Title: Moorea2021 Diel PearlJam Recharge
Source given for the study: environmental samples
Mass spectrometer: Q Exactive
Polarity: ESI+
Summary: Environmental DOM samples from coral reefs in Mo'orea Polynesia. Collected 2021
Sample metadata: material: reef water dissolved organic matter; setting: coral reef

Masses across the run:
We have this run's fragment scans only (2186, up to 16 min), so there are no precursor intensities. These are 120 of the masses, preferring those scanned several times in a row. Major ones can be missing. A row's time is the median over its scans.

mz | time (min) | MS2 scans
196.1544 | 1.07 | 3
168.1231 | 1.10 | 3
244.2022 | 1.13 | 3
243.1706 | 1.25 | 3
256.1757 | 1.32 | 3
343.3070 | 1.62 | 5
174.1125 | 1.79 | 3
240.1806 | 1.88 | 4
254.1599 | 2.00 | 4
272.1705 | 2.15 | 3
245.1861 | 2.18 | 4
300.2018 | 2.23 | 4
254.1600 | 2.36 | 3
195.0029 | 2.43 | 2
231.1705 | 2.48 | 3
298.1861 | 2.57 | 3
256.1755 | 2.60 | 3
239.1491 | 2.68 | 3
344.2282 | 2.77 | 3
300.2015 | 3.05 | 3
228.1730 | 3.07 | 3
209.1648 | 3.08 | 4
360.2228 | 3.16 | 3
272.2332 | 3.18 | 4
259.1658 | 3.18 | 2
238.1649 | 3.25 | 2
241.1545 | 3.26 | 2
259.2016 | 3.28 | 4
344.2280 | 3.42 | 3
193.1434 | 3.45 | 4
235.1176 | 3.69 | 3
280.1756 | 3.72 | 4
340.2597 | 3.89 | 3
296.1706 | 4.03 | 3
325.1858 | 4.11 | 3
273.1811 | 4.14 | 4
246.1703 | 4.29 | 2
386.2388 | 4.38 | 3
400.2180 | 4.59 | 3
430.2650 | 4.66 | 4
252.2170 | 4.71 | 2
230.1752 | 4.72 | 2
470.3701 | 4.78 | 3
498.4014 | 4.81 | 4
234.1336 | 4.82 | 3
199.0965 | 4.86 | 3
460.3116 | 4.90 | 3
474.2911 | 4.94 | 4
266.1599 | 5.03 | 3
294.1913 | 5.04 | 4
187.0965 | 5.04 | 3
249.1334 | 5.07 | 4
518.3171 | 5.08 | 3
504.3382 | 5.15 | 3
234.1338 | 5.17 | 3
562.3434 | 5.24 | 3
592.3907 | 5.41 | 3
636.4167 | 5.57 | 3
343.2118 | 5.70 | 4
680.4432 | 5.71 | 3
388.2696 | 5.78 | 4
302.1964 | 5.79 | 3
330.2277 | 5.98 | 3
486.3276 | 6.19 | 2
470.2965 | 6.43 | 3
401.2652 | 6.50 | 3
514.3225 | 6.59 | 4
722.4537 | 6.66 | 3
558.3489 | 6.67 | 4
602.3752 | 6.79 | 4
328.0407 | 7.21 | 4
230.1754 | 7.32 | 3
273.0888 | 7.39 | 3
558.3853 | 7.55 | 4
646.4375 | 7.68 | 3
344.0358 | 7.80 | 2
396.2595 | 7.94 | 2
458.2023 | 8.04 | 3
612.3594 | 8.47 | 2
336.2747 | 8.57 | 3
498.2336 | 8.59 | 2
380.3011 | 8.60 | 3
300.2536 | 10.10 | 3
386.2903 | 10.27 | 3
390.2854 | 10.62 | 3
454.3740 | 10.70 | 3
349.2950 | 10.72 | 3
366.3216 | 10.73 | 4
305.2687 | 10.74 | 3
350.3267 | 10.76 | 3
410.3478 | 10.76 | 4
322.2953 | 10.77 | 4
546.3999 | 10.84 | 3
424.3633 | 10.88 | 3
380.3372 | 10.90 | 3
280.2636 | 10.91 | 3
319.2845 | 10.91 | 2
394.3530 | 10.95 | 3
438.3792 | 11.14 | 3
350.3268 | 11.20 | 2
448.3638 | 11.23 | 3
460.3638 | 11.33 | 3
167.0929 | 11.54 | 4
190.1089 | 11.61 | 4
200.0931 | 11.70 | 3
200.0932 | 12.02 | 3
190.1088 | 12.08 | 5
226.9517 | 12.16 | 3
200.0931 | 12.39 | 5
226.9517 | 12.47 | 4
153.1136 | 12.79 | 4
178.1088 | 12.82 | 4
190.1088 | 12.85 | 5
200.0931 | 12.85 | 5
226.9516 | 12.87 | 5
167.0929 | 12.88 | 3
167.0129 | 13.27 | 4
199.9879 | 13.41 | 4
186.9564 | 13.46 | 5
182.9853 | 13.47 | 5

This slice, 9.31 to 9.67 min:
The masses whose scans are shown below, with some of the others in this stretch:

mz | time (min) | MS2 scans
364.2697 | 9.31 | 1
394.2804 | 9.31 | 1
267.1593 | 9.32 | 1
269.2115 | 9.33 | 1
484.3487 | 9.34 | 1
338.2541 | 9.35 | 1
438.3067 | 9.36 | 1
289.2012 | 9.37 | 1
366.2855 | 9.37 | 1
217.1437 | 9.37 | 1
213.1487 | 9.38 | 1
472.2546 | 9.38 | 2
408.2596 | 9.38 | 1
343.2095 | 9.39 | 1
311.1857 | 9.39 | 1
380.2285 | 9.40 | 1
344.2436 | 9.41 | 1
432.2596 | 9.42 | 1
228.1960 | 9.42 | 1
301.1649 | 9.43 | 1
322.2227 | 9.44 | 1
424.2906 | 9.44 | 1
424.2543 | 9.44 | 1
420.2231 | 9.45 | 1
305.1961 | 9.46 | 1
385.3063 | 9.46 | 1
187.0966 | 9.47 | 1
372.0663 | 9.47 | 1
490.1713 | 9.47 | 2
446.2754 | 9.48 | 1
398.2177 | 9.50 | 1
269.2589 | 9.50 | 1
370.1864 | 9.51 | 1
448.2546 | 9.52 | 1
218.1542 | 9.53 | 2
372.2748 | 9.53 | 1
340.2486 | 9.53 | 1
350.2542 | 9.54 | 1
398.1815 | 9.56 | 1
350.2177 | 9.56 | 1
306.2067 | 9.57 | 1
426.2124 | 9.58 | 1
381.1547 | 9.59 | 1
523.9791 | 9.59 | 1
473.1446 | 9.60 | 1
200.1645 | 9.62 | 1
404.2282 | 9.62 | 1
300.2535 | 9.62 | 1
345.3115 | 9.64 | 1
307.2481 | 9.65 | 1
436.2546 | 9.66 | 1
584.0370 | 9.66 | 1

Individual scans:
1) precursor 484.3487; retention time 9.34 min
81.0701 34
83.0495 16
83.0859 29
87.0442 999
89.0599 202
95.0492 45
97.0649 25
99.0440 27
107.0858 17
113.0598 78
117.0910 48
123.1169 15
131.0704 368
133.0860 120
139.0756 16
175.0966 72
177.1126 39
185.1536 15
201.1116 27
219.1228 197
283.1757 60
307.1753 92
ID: Best ion formula, uncertain: C23H50NO9+. Class: Carboxylic acids and derivatives.
Annotated peaks:
87.0442 C4H7O2+
89.0599 C4H9O2+
95.0492 C6H7O+
113.0598 C6H9O2+
117.0910 C6H13O2+
131.0704 C6H11O3+
133.0860 C6H13O3+
175.0966 C8H15O4+
219.1228 C10H19O5+
283.1757 C12H27O7+

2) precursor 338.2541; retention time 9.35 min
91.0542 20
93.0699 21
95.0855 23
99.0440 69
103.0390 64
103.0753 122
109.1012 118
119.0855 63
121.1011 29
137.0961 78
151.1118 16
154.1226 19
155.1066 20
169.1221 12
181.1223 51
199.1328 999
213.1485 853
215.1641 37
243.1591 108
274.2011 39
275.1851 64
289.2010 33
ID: Ion C16H36NO6+, likely [M+NH4]+ of C16H32O6; structure open. Much of the strong signal is not assigned to this ion.

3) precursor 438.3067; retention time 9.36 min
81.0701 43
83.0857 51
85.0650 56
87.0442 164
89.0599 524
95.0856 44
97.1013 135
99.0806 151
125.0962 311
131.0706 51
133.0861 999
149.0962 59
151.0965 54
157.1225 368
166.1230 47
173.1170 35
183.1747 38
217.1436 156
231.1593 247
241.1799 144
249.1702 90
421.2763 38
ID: Ion C21H44NO8+, likely [M+NH4]+ of C21H40O8; structure open.
Annotated peaks:
81.0701 C6H9+
83.0857 C6H11+
85.0650 C5H9O+
87.0442 C4H7O2+
89.0599 C4H9O2+
95.0856 C7H11+
97.1013 C7H13+
99.0806 C6H11O+
125.0962 C8H13O+
131.0706 C6H11O3+
133.0861 C6H13O3+
149.0962 C10H13O+
151.0965 C6H15O4+
157.1225 C9H17O2+
166.1230 C10H16NO+
217.1436 C11H21O4+
231.1593 C12H23O4+
249.1702 C12H25O5+

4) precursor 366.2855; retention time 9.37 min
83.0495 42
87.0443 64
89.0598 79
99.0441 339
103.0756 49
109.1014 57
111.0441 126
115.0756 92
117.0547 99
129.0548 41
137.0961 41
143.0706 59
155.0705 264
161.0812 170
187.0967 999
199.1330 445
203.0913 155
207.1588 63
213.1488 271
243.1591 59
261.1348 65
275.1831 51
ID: Formula candidates: C18H40NO6+ 0.59. Top candidate: [M+NH4]+ of C18H36O6. Assuming C18H40NO6+: assigned ions: 207.1588 C10H23O4+, 199.1330 C11H19O3+, 187.0967 C9H15O4+, 161.0812 C7H13O4+, 155.0705 C8H11O3+, 143.0706 C7H11O3+, 137.0961 C9H13O+, 129.0548 C6H9O3+, 117.0547 C5H9O3+, 115.0756 C6H11O2+, 111.0441 C6H7O2+, 109.1014 C8H13+, 103.0756 C5H11O2+, 99.0441 C5H7O2+, 89.0598 C4H9O2+, 87.0443 C4H7O2+, 83.0495 C5H7O+.

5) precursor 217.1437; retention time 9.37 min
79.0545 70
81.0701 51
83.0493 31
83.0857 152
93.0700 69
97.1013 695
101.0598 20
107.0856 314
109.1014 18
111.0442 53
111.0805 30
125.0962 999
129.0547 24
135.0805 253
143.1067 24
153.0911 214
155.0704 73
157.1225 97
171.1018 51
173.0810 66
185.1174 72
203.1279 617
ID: [M+H]+ of C11H20O4, probably Dimethyl azelate, COC(=O)CCCCCCCC(=O)OC. Class: Fatty Acyls.
Annotated peaks:
79.0545 C6H7+
81.0701 C6H9+
83.0857 C6H11+
93.0700 C7H9+
97.1013 C7H13+
107.0856 C8H11+
111.0442 C6H7O2+
125.0962 C8H13O+ (C3H8O3 lost)
135.0805 C9H11O+
153.0911 C9H13O2+
155.0704 C8H11O3+
157.1225 C9H17O2+ (*CCCCCCCC(=O)OC)
171.1018 C9H15O3+ (C2H6O lost)
173.0810 C8H13O4+ (C3H8 lost)
185.1174 C10H17O3+ (CH4O lost)
203.1279 C10H19O4+ (CH2 lost)
Candidates for C11H20O4 [M+H]+, with the chance of each:
0.71 Dimethyl azelate, COC(=O)CCCCCCCC(=O)OC
0.04 10-Methoxy-10-oxodecanoic acid, COC(=O)CCCCCCCCC(=O)O
0.25 none of these

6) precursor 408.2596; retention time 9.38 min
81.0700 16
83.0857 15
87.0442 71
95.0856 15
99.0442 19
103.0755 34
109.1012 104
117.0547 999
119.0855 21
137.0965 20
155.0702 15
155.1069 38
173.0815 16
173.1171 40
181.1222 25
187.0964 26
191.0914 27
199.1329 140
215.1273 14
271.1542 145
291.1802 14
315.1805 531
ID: Ion C19H38NO8+, likely [M+NH4]+ of C19H34O8; structure open.
Annotated peaks:
87.0442 C4H7O2+
109.1012 C8H13+
117.0547 C5H9O3+
199.1329 C11H19O3+
315.1805 C16H27O6+

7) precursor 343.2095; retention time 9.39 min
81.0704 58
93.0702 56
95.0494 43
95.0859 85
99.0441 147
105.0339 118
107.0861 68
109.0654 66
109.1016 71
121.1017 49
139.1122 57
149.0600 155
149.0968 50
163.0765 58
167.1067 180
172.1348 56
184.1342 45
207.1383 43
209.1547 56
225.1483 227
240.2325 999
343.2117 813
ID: Appears at about the same time as scan 2, and together they fit one molecule, C16H32O6, as [M+NH4]+ there and [M+Na]+ here. Going by this scan only: By mass alone: 139.1122 C9H15O+, 109.1016 C8H13+, 109.0654 C7H9O+, 107.0861 C8H11+, 99.0441 C5H7O2+, 95.0859 C7H11+, 93.0702 C7H9+, 81.0704 C6H9+.

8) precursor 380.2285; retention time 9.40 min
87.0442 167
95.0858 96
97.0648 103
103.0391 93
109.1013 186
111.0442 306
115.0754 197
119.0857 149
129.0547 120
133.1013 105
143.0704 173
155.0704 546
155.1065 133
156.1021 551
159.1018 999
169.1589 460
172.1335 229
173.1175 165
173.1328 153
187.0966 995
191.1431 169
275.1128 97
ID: Ion formula C17H34NO8+; adduct and structure open.
Annotated peaks:
87.0442 C4H7O2+
95.0858 C7H11+
97.0648 C6H9O+
103.0391 C4H7O3+
109.1013 C8H13+
111.0442 C6H7O2+
115.0754 C6H11O2+
119.0857 C9H11+
129.0547 C6H9O3+
133.1013 C10H13+
143.0704 C7H11O3+
155.0704 C8H11O3+
155.1065 C9H15O2+
156.1021 C8H14NO2+
159.1018 C8H15O3+
169.1589 C11H21O+
172.1335 C9H18NO2+
173.1175 C9H17O3+
173.1328 C13H17+
187.0966 C9H15O4+
191.1431 C13H19O+

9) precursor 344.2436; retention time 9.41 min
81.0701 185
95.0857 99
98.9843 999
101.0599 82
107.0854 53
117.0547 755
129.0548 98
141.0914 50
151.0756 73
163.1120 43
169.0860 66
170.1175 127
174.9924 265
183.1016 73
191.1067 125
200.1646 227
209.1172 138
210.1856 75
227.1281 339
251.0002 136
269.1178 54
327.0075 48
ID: Best ion formula, uncertain: C18H34NO5+. A better scan would help confirm this.

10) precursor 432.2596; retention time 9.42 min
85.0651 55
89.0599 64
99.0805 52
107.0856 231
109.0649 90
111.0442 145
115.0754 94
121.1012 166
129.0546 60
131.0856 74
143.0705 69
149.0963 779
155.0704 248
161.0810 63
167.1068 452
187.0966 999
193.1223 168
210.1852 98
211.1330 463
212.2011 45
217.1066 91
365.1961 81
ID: Ion C21H38NO8+, likely [M+NH4]+ of C21H34O8; structure open.
Annotated peaks:
85.0651 C5H9O+
89.0599 C4H9O2+
99.0805 C6H11O+
107.0856 C8H11+
109.0649 C7H9O+
111.0442 C6H7O2+
115.0754 C6H11O2+
121.1012 C9H13+
129.0546 C6H9O3+
131.0856 C10H11+
143.0705 C7H11O3+
149.0963 C10H13O+
155.0704 C8H11O3+
161.0810 C7H13O4+
167.1068 C10H15O2+
187.0966 C9H15O4+
193.1223 C12H17O2+
210.1852 C13H24NO+
211.1330 C12H19O3+
212.2011 C13H26NO+
217.1066 C10H17O5+
365.1961 C20H29O6+

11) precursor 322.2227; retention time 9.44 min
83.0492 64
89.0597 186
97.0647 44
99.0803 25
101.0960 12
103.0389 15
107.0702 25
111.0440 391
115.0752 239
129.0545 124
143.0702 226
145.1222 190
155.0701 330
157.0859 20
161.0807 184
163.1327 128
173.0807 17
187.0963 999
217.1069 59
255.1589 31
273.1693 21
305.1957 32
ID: Ion formula C15H32NO6+; adduct and structure open.
Annotated peaks:
83.0492 C5H7O+
89.0597 C4H9O2+
97.0647 C6H9O+
111.0440 C6H7O2+
115.0752 C6H11O2+
129.0545 C6H9O3+
143.0702 C7H11O3+
145.1222 C8H17O2+
155.0701 C8H11O3+
161.0807 C7H13O4+
163.1327 C8H19O3+

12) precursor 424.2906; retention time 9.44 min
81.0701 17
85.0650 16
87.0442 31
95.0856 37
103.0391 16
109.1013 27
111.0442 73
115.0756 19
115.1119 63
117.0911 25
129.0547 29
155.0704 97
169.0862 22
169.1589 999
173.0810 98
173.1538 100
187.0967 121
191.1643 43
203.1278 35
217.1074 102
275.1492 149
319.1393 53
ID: Ion C20H42NO8+, likely [M+NH4]+ of C20H38O8; structure open. A better scan would help confirm this.
Annotated peaks:
111.0442 C6H7O2+
115.1119 C7H15O+
155.0704 C8H11O3+
169.1589 C11H21O+
173.0810 C8H13O4+
173.1538 C10H21O2+
187.0967 C9H15O4+
191.1643 C10H23O3+
217.1074 C10H17O5+

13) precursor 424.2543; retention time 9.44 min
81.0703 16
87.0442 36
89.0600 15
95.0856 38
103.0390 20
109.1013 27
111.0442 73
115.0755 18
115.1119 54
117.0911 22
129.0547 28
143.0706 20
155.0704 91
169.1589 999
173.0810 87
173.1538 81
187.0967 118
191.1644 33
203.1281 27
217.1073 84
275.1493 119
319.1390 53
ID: Ion C19H38NO9+, likely [M+NH4]+ of C19H34O9; structure open. A better scan would help confirm this.
Annotated peaks:
111.0442 C6H7O2+
115.1119 C7H15O+
155.0704 C8H11O3+
169.1589 C11H21O+
173.0810 C8H13O4+
173.1538 C10H21O2+
187.0967 C9H15O4+
217.1073 C10H17O5+
275.1493 C13H23O6+

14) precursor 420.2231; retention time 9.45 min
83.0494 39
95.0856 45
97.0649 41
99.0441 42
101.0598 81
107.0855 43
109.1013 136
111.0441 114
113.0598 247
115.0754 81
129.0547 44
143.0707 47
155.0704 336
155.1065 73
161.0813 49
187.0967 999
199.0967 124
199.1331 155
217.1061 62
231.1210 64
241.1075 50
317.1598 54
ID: Formula candidates: C19H34NO9+ 0.89. Top candidate: [M+NH4]+ of C19H30O9. Assuming C19H34NO9+: fragments: 317.1598 C15H25O7+, 241.1075 C12H17O5+, 199.1331 C11H19O3+, 199.0967 C10H15O4+, 187.0967 C9H15O4+, 161.0813 C7H13O4+, 155.1065 C9H15O2+, 155.0704 C8H11O3+, 143.0707 C7H11O3+, 129.0547 C6H9O3+, 115.0754 C6H11O2+, 113.0598 C6H9O2+, 111.0441 C6H7O2+, 109.1013 C8H13+, 107.0855 C8H11+, 101.0598 C5H9O2+, 99.0441 C5H7O2+, 97.0649 C6H9O+, 95.0856 C7H11+.

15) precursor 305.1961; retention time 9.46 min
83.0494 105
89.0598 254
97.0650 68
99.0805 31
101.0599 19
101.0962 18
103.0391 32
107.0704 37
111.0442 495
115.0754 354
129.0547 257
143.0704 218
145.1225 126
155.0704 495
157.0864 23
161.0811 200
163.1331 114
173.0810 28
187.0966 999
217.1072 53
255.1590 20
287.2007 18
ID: Ion C15H29O6+, likely [M+H]+ of C15H28O6; structure open. Class: Fatty Acyls.
Annotated peaks:
83.0494 C5H7O+
89.0598 C4H9O2+
97.0650 C6H9O+
111.0442 C6H7O2+
115.0754 C6H11O2+
129.0547 C6H9O3+
143.0704 C7H11O3+
145.1225 C8H17O2+
155.0704 C8H11O3+
161.0811 C7H13O4+
163.1331 C8H19O3+
187.0966 C9H15O4+
217.1072 C10H17O5+ (C5H12O lost)

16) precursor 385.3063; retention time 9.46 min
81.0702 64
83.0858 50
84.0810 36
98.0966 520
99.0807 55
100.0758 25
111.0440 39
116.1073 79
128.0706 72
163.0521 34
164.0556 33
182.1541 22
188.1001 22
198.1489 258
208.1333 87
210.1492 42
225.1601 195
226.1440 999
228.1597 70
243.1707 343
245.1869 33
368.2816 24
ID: Best ion formula, uncertain: C21H41N2O4+.
Annotated peaks:
81.0702 C6H9+
83.0858 C6H11+
98.0966 C6H12N+
99.0807 C6H11O+
116.1073 C6H14NO+
128.0706 C6H10NO2+
198.1489 C11H20NO2+
208.1333 C12H18NO2+
210.1492 C12H20NO2+
225.1601 C12H21N2O2+
226.1440 C12H20NO3+
228.1597 C12H22NO3+
243.1707 C12H23N2O3+

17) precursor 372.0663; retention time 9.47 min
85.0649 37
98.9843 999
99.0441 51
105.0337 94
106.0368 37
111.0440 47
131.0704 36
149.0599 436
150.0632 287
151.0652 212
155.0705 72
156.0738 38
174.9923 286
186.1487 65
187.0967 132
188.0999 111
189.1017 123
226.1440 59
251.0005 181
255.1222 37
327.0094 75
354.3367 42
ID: By mass alone: 155.0705 C8H11O3+, 99.0441 C5H7O2+.

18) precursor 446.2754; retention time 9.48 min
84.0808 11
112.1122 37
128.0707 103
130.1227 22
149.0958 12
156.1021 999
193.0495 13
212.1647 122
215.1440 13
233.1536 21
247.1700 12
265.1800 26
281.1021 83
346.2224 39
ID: Best ion formula, uncertain: C22H40NO8+. A better scan would help confirm this.
Annotated peaks:
156.1021 C8H14NO2+
212.1647 C12H22NO2+

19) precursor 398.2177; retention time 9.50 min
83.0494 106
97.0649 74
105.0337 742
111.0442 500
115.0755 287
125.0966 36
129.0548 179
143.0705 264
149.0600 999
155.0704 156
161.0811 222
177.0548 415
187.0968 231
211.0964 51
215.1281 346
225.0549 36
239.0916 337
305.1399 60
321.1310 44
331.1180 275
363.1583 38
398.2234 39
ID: Ion C20H32NO7+, likely [M+NH4]+ of C20H28O7; structure open. Class: Benzene and substituted derivatives. A better scan would help confirm this.
Annotated peaks:
83.0494 C5H7O+
97.0649 C6H9O+
105.0337 C7H5O+
111.0442 C6H7O2+
115.0755 C6H11O2+
129.0548 C6H9O3+
143.0705 C7H11O3+
149.0600 C9H9O2+
155.0704 C8H11O3+
161.0811 C7H13O4+
177.0548 C10H9O3+
187.0968 C9H15O4+
211.0964 C11H15O4+
215.1281 C11H19O4+
239.0916 C12H15O5+
305.1399 C17H21O5+
Candidates for C20H28O7 [M+NH4]+, with the chance of each:
0.13 O=C(O)CCCCCCCC(=O)OCCOCCOC(=O)c1ccccc1 (in silico)
0.87 none of these

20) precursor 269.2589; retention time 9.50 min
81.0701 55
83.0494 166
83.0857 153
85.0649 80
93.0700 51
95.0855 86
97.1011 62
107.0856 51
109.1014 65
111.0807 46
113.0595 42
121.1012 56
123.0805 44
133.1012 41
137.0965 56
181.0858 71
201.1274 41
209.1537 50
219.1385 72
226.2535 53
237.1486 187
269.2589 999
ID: Best ion formula, uncertain: C16H33N2O+. Another ion of the same compound would help confirm this.
Annotated peaks:
81.0701 C6H9+
83.0494 C5H7O+
83.0857 C6H11+
85.0649 C5H9O+
93.0700 C7H9+
95.0855 C7H11+
97.1011 C7H13+
107.0856 C8H11+
109.1014 C8H13+
111.0807 C7H11O+
121.1012 C9H13+
123.0805 C8H11O+
133.1012 C10H13+
137.0965 C9H13O+
226.2535 C15H32N+ (HNCO lost)
269.2589 precursor

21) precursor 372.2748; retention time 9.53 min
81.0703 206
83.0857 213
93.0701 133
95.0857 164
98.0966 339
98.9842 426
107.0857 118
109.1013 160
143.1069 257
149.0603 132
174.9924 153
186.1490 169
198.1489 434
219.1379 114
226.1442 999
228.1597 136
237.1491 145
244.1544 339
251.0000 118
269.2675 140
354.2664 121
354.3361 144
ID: Best ion formula, uncertain: C20H38NO5+.
Annotated peaks:
81.0703 C6H9+
83.0857 C6H11+
93.0701 C7H9+
95.0857 C7H11+
98.0966 C6H12N+
107.0857 C8H11+
109.1013 C8H13+
143.1069 C8H15O2+
149.0603 C9H9O2+
186.1490 C10H20NO2+
198.1489 C11H20NO2+
226.1442 C12H20NO3+
228.1597 C12H22NO3+
244.1544 C12H22NO4+

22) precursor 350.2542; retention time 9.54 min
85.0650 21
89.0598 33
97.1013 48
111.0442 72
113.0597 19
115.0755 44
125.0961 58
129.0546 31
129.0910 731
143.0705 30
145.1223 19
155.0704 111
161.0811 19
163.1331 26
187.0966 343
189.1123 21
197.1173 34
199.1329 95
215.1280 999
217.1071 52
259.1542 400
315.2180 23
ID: Ion C17H36NO6+, likely [M+NH4]+ of C17H32O6; structure open. Much of the strong signal is not assigned to this ion.

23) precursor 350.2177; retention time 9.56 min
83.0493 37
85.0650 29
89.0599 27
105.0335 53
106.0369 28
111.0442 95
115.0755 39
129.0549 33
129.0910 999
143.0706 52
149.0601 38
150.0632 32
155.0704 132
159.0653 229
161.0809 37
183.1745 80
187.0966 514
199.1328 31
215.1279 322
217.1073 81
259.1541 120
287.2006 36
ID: Ion C16H32NO7+, likely [M+NH4]+ of C16H28O7; structure open.
Annotated peaks:
105.0335 C7H5O+
111.0442 C6H7O2+
129.0910 C7H13O2+
143.0706 C7H11O3+
155.0704 C8H11O3+
159.0653 C7H11O4+
183.1745 C12H23O+
187.0966 C9H15O4+
215.1279 C11H19O4+
217.1073 C10H17O5+
259.1541 C13H23O5+ (C3H9NO2 lost)

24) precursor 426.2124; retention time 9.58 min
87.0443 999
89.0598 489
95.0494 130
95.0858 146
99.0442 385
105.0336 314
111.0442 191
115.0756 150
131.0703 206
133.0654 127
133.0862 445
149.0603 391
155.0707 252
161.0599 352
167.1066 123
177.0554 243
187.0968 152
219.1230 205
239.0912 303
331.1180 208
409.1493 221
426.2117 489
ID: Best ion formula, uncertain: C21H32NO8+.
Annotated peaks:
87.0443 C4H7O2+
89.0598 C4H9O2+
95.0494 C6H7O+
95.0858 C7H11+
99.0442 C5H7O2+
105.0336 C7H5O+
111.0442 C6H7O2+
115.0756 C6H11O2+
131.0703 C6H11O3+
133.0654 C9H9O+
133.0862 C6H13O3+
149.0603 C9H9O2+
155.0707 C8H11O3+
161.0599 C10H9O2+
167.1066 C10H15O2+
177.0554 C10H9O3+
187.0968 C9H15O4+
219.1230 C10H19O5+
239.0912 C12H15O5+
331.1180 C18H19O6+
426.2117 precursor

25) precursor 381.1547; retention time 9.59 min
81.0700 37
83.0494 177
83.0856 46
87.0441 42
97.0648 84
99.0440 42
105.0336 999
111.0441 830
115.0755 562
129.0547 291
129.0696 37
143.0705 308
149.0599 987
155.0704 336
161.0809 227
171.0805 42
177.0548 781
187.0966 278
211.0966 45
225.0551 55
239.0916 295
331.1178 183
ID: Ion C19H25O8+, likely [M+H]+ of C19H24O8; structure open.
Annotated peaks:
83.0494 C5H7O+
83.0856 C6H11+
87.0441 C4H7O2+
97.0648 C6H9O+
99.0440 C5H7O2+
105.0336 C7H5O+
111.0441 C6H7O2+
115.0755 C6H11O2+
129.0547 C6H9O3+
143.0705 C7H11O3+
149.0599 C9H9O2+
155.0704 C8H11O3+
161.0809 C7H13O4+
171.0805 C12H11O+
177.0548 C10H9O3+
187.0966 C9H15O4+
211.0966 C11H15O4+
239.0916 C12H15O5+
331.1178 C18H19O6+

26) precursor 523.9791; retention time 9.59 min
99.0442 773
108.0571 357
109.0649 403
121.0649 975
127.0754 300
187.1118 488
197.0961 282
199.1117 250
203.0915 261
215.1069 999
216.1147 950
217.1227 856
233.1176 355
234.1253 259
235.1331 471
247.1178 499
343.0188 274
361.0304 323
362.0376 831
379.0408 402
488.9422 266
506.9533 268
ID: Neutral losses: NH3 to 506.9533, H2O + NH3 to 488.9422. By mass alone: 127.0754 C7H11O2+, 121.0649 C8H9O+, 109.0649 C7H9O+, 99.0442 C5H7O2+. Formula candidates: C16H19BrN3O8S2+ 0.45.

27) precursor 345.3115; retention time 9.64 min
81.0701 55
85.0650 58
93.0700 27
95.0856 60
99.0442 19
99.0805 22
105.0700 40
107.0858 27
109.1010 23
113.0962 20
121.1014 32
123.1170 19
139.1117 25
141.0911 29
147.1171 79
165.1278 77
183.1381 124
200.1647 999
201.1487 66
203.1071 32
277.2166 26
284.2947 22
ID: Formula candidates: C19H41N2O3+ 0.57. Assuming C19H41N2O3+: assigned product ions: 201.1487 C11H21O3+, 200.1647 C11H22NO2+, 183.1381 C11H19O2+, 165.1278 C11H17O+, 147.1171 C11H15+, 105.0700 C8H9+, 95.0856 C7H11+, 85.0650 C5H9O+, 81.0701 C6H9+.

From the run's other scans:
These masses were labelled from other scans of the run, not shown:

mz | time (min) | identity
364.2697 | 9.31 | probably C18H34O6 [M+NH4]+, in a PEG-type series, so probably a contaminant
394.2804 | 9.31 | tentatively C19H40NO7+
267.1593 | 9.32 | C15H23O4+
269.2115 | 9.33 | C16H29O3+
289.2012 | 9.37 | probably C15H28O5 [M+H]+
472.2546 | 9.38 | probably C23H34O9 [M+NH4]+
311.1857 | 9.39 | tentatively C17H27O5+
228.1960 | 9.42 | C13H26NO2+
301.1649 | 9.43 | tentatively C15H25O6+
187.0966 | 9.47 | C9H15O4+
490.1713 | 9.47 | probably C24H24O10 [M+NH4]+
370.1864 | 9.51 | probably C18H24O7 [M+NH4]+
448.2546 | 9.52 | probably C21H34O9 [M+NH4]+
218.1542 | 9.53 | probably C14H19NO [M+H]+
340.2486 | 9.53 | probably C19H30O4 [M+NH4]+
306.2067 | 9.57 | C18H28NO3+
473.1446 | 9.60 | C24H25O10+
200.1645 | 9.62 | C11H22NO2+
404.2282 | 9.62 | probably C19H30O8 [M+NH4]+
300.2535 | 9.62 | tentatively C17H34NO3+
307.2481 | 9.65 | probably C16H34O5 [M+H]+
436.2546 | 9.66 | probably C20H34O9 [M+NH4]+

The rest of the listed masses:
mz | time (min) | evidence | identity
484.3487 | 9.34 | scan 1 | tentatively C23H50NO9+
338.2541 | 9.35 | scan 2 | probably C16H32O6 [M+NH4]+ (the spectrum may be mixed), in a PEG-type series, so probably a contaminant
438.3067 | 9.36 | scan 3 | probably C21H40O8 [M+NH4]+
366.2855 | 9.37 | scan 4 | unassigned
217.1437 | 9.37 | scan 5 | likely Dimethyl azelate, C11H20O4 [M+H]+
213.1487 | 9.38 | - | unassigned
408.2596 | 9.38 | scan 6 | probably C19H34O8 [M+NH4]+
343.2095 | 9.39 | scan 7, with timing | probably [M+Na]+ of the molecule that gives 338.2541 (C16H32O6), in a PEG-type series, so probably a contaminant
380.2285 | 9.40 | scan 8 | C17H34NO8+
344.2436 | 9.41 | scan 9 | tentatively C18H34NO5+
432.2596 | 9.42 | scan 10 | probably C21H34O8 [M+NH4]+
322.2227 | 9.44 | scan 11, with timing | probably [M+NH4]+ of the molecule that gives 305.1961 (C15H28O6)
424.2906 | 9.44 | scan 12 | probably C20H38O8 [M+NH4]+
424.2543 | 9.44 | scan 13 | probably C19H34O9 [M+NH4]+
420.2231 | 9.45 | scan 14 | unassigned
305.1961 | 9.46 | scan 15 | probably C15H28O6 [M+H]+
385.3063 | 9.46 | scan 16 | tentatively C21H41N2O4+
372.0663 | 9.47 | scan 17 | unassigned
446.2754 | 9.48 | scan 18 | tentatively C22H40NO8+
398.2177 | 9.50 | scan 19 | probably C20H28O7 [M+NH4]+
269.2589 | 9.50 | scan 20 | tentatively C16H33N2O+
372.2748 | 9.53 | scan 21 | tentatively C20H38NO5+
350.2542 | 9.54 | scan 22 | probably C17H32O6 [M+NH4]+ (the spectrum may be mixed)
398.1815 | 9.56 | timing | probably [M+NH4]+ of the molecule that gives 381.1547 (C19H24O8)
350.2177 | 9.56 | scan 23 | probably C16H28O7 [M+NH4]+
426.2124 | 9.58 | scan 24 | tentatively C21H32NO8+
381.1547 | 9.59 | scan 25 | probably C19H24O8 [M+H]+
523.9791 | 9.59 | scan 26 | unassigned
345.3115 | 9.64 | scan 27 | unassigned
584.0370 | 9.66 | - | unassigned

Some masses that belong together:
- At 9.35 min, 2 masses probably come from one molecule, C16H32O6, in a PEG-type series, so probably a contaminant: 338.2541 [M+NH4]+ and 343.2095 [M+Na]+.
- At 9.46 min, 2 masses probably come from one molecule, C15H28O6: 305.1961 [M+H]+ and 322.2227 [M+NH4]+.
- At 9.59 min, 2 masses probably come from one molecule, C19H24O8: 381.1547 [M+H]+ and 398.1815 [M+NH4]+.